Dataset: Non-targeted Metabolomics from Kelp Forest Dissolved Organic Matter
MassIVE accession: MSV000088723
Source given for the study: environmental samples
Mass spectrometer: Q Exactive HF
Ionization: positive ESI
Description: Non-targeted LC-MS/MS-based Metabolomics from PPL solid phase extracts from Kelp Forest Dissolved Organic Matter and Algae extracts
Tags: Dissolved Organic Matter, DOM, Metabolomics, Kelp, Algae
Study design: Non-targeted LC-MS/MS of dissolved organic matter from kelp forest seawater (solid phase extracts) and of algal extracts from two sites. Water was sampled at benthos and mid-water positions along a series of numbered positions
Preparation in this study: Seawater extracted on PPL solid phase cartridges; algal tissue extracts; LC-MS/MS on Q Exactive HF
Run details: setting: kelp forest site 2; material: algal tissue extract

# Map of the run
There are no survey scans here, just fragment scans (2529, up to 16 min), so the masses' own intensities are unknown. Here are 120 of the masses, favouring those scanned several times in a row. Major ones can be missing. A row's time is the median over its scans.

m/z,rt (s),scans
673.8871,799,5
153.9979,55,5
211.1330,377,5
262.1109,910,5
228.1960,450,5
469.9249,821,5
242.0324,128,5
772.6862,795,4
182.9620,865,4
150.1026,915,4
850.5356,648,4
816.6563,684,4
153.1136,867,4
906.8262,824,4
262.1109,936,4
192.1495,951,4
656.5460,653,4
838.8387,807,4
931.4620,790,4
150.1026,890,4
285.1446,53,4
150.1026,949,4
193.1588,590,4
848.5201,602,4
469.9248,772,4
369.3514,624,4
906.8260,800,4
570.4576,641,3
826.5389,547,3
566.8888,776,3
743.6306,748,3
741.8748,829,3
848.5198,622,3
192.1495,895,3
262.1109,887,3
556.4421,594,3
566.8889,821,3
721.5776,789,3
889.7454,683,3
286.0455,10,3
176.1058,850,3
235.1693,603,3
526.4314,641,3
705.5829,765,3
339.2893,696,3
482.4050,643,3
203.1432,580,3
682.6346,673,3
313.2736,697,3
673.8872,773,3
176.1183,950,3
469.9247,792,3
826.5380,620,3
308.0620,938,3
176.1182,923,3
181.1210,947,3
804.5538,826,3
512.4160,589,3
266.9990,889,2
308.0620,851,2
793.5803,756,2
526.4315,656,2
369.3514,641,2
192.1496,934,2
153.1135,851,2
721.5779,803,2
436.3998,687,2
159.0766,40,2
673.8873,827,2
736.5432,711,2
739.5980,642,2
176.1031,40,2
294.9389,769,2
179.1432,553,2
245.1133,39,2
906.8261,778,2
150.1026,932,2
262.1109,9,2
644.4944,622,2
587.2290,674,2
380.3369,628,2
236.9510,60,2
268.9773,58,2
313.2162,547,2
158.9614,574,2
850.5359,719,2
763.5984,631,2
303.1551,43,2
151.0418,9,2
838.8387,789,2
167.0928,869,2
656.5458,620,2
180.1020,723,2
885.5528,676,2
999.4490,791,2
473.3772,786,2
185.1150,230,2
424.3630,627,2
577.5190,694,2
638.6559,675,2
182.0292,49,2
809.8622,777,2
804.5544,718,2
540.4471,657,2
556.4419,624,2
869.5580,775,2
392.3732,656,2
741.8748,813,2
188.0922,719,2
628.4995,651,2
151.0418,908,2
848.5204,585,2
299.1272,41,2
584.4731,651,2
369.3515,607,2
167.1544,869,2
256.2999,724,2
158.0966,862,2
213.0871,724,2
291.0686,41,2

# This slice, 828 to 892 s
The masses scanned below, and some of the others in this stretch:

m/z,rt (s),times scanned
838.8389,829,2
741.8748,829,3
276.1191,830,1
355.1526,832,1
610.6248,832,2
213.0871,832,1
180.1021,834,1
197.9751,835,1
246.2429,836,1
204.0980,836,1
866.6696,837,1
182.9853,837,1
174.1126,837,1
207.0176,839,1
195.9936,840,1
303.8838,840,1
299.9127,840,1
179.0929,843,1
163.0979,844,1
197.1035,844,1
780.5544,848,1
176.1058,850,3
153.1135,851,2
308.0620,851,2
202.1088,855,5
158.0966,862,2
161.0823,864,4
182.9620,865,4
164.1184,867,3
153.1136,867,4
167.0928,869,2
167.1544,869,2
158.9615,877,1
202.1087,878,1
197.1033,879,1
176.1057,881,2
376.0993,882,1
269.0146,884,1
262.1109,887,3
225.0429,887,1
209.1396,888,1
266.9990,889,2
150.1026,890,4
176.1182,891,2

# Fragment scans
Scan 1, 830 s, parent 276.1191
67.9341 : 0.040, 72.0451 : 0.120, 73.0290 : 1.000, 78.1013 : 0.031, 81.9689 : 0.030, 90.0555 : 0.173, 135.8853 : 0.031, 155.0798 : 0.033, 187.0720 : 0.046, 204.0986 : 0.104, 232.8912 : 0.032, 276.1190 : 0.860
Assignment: Ion formula C10H18N3O6+; adduct and structure open. Estimated probability 0.96.
Peak assignments: 72.0451 C3H6NO+; 73.0290 C3H5O2+; 90.0555 C3H8NO2+; 187.0720 C7H11N2O4+ (loss of C3H7NO2); 204.0986 C7H14N3O4+ (loss of C3H4O2); 276.1190 C10H18N3O6+ precursor

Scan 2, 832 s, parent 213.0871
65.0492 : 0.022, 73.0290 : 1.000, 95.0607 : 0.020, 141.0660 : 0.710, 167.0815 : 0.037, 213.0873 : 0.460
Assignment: Ion formula C9H13N2O4+; adduct and structure open. Estimated probability 0.99.
Peak assignments: 73.0290 C3H5O2+; 141.0660 C6H9N2O2+ (loss of C3H4O2); 213.0873 C9H13N2O4+ precursor

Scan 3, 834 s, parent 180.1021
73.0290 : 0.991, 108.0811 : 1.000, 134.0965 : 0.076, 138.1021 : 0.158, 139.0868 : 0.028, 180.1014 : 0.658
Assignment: Ion formula C10H14NO2+; adduct and structure open. Estimated probability 1.00.
Peak assignments: 73.0290 C3H5O2+; 108.0811 C7H10N+ (loss of C3H4O2); 134.0965 C9H12N+ (loss of CH2O2); 180.1014 C10H14NO2+ precursor

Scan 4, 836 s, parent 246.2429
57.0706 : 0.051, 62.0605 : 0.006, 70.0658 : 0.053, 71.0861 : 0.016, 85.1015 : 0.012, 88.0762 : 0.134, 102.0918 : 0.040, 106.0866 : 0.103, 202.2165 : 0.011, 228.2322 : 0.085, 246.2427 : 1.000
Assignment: Ion formula C14H32NO2+; adduct and structure open. Estimated probability 1.00.
Peak assignments: 57.0706 C4H9+; 71.0861 C5H11+; 85.1015 C6H13+; 202.2165 C12H28NO+ (loss of C2H4O); 228.2322 C14H30NO+ (loss of H2O); 246.2427 C14H32NO2+ precursor

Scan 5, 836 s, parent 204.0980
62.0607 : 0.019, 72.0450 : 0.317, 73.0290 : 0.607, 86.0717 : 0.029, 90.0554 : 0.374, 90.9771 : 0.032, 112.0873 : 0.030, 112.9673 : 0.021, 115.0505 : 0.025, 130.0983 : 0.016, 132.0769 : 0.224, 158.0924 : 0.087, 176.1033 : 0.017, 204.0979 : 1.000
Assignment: Best ion formula, uncertain: C7H14N3O4+. Estimated probability 0.82.
Peak assignments: 72.0450 C3H6NO+; 73.0290 C3H5O2+; 86.0717 C3H8N3+; 90.0554 C3H8NO2+; 112.0873 C5H10N3+ (loss of C2H4O4); 115.0505 C4H7N2O2+ (loss of C3H7NO2); 132.0769 C4H10N3O2+ (loss of C3H4O2); 158.0924 C6H12N3O2+ (loss of CH2O2); 204.0979 C7H14N3O4+ precursor

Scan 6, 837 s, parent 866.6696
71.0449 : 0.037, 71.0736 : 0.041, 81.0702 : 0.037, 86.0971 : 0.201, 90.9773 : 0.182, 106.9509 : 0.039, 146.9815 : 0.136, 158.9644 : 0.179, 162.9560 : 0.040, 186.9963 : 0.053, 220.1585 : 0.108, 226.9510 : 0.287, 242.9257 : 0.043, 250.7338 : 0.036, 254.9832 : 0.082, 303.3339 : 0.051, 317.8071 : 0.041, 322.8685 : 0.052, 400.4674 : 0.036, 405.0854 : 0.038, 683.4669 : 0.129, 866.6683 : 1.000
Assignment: By mass alone: 86.0971 C5H12N+, 81.0702 C6H9+.

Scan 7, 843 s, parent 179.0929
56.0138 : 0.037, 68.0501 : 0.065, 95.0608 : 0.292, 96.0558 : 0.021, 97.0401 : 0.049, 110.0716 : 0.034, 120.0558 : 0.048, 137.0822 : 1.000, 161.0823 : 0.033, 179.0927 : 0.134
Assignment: Ion formula C8H11N4O+; adduct and structure open. Estimated probability 1.00.
Peak assignments: 68.0501 C4H6N+; 95.0608 C5H7N2+ (loss of C3H4N2O); 97.0401 C4H5N2O+ (loss of C4H6N2); 120.0558 C6H6N3+ (loss of C2H5NO); 137.0822 C6H9N4+ (loss of C2H2O); 179.0927 C8H11N4O+ precursor

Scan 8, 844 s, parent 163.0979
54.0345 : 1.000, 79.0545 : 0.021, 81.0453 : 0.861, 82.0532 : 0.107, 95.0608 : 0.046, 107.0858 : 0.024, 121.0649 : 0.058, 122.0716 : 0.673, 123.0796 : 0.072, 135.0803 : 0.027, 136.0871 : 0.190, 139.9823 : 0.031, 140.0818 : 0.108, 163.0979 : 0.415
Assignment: Ion formula C8H11N4+; adduct and structure open. Estimated probability 1.00.
Peak assignments: 54.0345 C3H4N+; 81.0453 C4H5N2+ (loss of C4H6N2); 95.0608 C5H7N2+ (loss of C3H4N2); 122.0716 C6H8N3+ (loss of C2H3N); 136.0871 C7H10N3+ (loss of HCN); 163.0979 C8H11N4+ precursor

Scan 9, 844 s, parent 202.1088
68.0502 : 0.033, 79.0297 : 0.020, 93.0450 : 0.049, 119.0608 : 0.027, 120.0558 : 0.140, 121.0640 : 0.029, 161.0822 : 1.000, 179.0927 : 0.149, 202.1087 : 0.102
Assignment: Ion formula C10H12N5+; adduct and structure open. Estimated probability 0.99.
Peak assignments: 93.0450 C5H5N2+; 120.0558 C6H6N3+ (loss of C4H6N2); 161.0822 C8H9N4+ (loss of C2H3N); 202.1087 C10H12N5+ precursor

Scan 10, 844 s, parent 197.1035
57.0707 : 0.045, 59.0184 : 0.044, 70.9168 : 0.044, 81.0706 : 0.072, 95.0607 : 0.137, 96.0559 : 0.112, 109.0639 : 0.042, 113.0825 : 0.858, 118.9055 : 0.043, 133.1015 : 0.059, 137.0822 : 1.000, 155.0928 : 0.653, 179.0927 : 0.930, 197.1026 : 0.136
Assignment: C8H13N4O2+; most likely C8H12N4O2 as [M+H]+. No structure assigned. Estimated probability 0.99.
Peak assignments: 57.0707 C4H9+; 81.0706 C6H9+; 95.0607 C5H7N2+; 96.0559 C4H6N3+; 113.0825 C4H9N4+ (loss of C4H4O2); 137.0822 C6H9N4+ (loss of C2H4O2); 155.0928 C6H11N4O+ (loss of C2H2O); 179.0927 C8H11N4O+ (loss of H2O); 197.1026 C8H13N4O2+ precursor

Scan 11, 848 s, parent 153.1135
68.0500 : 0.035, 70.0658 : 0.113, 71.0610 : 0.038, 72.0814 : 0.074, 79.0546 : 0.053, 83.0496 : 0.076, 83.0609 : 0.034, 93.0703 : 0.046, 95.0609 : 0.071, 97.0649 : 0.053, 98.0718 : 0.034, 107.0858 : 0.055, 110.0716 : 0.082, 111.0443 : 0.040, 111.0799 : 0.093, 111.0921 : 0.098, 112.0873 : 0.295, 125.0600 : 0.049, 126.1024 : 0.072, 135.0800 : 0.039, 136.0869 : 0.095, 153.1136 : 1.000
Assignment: Ion formula C7H13N4+; adduct and structure open. Estimated probability 0.99.
Peak assignments: 68.0500 C4H6N+ (loss of C3H7N3); 70.0658 C4H8N+ (loss of C3H5N3); 71.0610 C3H7N2+ (loss of C4H6N2); 72.0814 C4H10N+ (loss of C3H3N3); 83.0609 C4H7N2+ (loss of C3H6N2); 95.0609 C5H7N2+ (loss of C2H6N2); 98.0718 C4H8N3+ (loss of C3H5N); 110.0716 C5H8N3+ (loss of C2H5N); 111.0921 C6H11N2+ (loss of CH2N2); 112.0873 C5H10N3+ (loss of C2H3N); 126.1024 C6H12N3+ (loss of HCN); 135.0800 C7H9N3+•; 136.0869 C7H10N3+ (loss of NH3); 153.1136 C7H13N4+ precursor

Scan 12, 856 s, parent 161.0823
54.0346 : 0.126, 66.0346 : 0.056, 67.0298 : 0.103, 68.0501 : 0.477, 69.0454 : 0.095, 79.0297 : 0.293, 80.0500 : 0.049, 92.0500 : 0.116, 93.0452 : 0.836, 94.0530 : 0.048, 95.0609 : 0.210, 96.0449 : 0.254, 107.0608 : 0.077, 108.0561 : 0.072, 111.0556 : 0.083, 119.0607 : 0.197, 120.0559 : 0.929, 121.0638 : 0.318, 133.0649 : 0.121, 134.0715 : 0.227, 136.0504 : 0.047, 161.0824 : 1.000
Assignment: Ion formula C8H9N4+; adduct and structure open. Estimated probability 1.00.
Peak assignments: 54.0346 C3H4N+; 66.0346 C4H4N+ (loss of C4H5N3); 67.0298 C3H3N2+ (loss of C5H6N2); 68.0501 C4H6N+ (loss of C4H3N3); 69.0454 C3H5N2+ (loss of C5H4N2); 79.0297 C4H3N2+ (loss of C4H6N2); 80.0500 C5H6N+ (loss of C3H3N3); 92.0500 C6H6N+ (loss of C2H3N3); 93.0452 C5H5N2+ (loss of C3H4N2); 95.0609 C5H7N2+ (loss of C3H2N2); 107.0608 C6H7N2+ (loss of C2H2N2); 108.0561 C5H6N3+ (loss of C3H3N); 119.0607 C7H7N2+ (loss of CH2N2); 120.0559 C6H6N3+ (loss of C2H3N); 121.0638 C6H7N3+•; 133.0649 C7H7N3+•; 134.0715 C7H8N3+ (loss of HCN); 161.0824 C8H9N4+ precursor

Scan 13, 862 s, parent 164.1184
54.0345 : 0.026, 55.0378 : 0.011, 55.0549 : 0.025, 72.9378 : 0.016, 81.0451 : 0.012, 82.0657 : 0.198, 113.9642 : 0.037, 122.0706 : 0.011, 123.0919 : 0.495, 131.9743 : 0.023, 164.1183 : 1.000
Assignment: Ion formula C9H14N3+; adduct and structure open. Estimated probability 1.00.
Peak assignments: 54.0345 C3H4N+; 55.0549 C4H7+; 82.0657 C5H8N+ (loss of C4H6N2); 123.0919 C7H11N2+ (loss of C2H3N); 164.1183 C9H14N3+ precursor

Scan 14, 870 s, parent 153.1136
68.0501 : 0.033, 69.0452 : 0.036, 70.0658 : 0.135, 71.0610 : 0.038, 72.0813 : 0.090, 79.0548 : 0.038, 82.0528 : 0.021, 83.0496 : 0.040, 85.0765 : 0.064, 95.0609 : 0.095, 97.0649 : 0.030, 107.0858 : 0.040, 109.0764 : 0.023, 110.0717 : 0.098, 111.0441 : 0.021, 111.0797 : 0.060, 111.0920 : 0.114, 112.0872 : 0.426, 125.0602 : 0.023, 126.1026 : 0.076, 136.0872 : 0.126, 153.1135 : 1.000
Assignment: Ion formula C7H13N4+; adduct and structure open. Estimated probability 0.99.
Peak assignments: 68.0501 C4H6N+ (loss of C3H7N3); 69.0452 C3H5N2+ (loss of C4H8N2); 70.0658 C4H8N+ (loss of C3H5N3); 71.0610 C3H7N2+ (loss of C4H6N2); 72.0813 C4H10N+ (loss of C3H3N3); 85.0765 C4H9N2+ (loss of C3H4N2); 95.0609 C5H7N2+ (loss of C2H6N2); 109.0764 C6H9N2+ (loss of CH4N2); 110.0717 C5H8N3+ (loss of C2H5N); 111.0920 C6H11N2+ (loss of CH2N2); 112.0872 C5H10N3+ (loss of C2H3N); 126.1026 C6H12N3+ (loss of HCN); 136.0872 C7H10N3+ (loss of NH3); 153.1135 C7H13N4+ precursor

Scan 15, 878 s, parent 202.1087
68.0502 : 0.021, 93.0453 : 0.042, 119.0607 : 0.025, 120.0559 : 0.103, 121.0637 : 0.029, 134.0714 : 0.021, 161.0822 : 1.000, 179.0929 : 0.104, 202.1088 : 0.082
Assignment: Ion formula C10H12N5+; adduct and structure open. Estimated probability 0.99.
Peak assignments: 93.0453 C5H5N2+; 120.0559 C6H6N3+ (loss of C4H6N2); 161.0822 C8H9N4+ (loss of C2H3N); 202.1088 C10H12N5+ precursor

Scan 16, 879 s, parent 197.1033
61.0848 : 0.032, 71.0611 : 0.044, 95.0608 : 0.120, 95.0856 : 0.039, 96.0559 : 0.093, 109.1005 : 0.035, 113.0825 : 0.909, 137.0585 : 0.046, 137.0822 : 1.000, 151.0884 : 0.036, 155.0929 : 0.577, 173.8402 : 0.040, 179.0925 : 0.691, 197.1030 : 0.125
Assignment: C8H13N4O2+; most likely C8H12N4O2 as [M+H]+. No structure assigned. Estimated probability 0.99.
Peak assignments: 71.0611 C3H7N2+; 95.0608 C5H7N2+; 96.0559 C4H6N3+; 113.0825 C4H9N4+ (loss of C4H4O2); 137.0822 C6H9N4+ (loss of C2H4O2); 155.0929 C6H11N4O+ (loss of C2H2O); 179.0925 C8H11N4O+ (loss of H2O); 197.1030 C8H13N4O2+ precursor

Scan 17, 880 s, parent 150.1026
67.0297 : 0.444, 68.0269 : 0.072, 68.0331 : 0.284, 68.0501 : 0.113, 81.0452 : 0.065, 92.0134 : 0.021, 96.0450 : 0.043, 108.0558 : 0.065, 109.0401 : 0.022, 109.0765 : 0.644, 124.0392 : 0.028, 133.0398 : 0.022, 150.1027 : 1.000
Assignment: Ion formula C8H12N3+; adduct and structure open. Estimated probability 0.98.
Peak assignments: 67.0297 C3H3N2+ (loss of C5H9N); 68.0501 C4H6N+ (loss of C4H6N2); 81.0452 C4H5N2+ (loss of C4H7N); 108.0558 C5H6N3+ (loss of C3H6); 109.0765 C6H9N2+ (loss of C2H3N); 150.1027 C8H12N3+ precursor

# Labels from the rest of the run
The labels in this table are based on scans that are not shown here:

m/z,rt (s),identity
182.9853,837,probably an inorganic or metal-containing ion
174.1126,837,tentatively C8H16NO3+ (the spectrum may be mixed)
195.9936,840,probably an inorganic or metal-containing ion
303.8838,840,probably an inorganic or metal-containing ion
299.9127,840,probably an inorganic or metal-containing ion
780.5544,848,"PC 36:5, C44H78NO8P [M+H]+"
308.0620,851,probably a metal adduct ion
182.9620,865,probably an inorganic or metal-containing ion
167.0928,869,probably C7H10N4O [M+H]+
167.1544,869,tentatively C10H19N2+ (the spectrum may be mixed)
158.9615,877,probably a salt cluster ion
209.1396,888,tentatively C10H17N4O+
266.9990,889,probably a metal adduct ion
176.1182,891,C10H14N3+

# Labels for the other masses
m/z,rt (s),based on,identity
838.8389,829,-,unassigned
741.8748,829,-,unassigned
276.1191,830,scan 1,C10H18N3O6+
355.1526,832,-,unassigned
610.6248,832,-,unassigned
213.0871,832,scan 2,C9H13N2O4+
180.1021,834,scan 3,C10H14NO2+
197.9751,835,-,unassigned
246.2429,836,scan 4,C14H32NO2+
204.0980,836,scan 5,tentatively C7H14N3O4+
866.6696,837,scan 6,unassigned
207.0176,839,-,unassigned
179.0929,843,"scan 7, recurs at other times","C8H11N4O+ (perhaps background, or a peak's tail)"
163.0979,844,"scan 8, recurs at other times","C8H11N4+ (perhaps background, or a peak's tail)"
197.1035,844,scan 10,probably C8H12N4O2 [M+H]+
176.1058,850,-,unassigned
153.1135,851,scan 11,C7H13N4+
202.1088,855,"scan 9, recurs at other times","C10H12N5+ (perhaps background, or a peak's tail)"
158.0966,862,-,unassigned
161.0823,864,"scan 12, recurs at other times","C8H9N4+ (perhaps background, or a peak's tail)"
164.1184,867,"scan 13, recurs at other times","C9H14N3+ (perhaps background, or a peak's tail)"
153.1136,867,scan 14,C7H13N4+
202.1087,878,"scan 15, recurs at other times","C10H12N5+ (perhaps background, or a peak's tail)"
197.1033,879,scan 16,probably C8H12N4O2 [M+H]+
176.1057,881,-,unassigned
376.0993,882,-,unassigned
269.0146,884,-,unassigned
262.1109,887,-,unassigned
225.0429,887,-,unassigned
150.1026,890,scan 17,C8H12N3+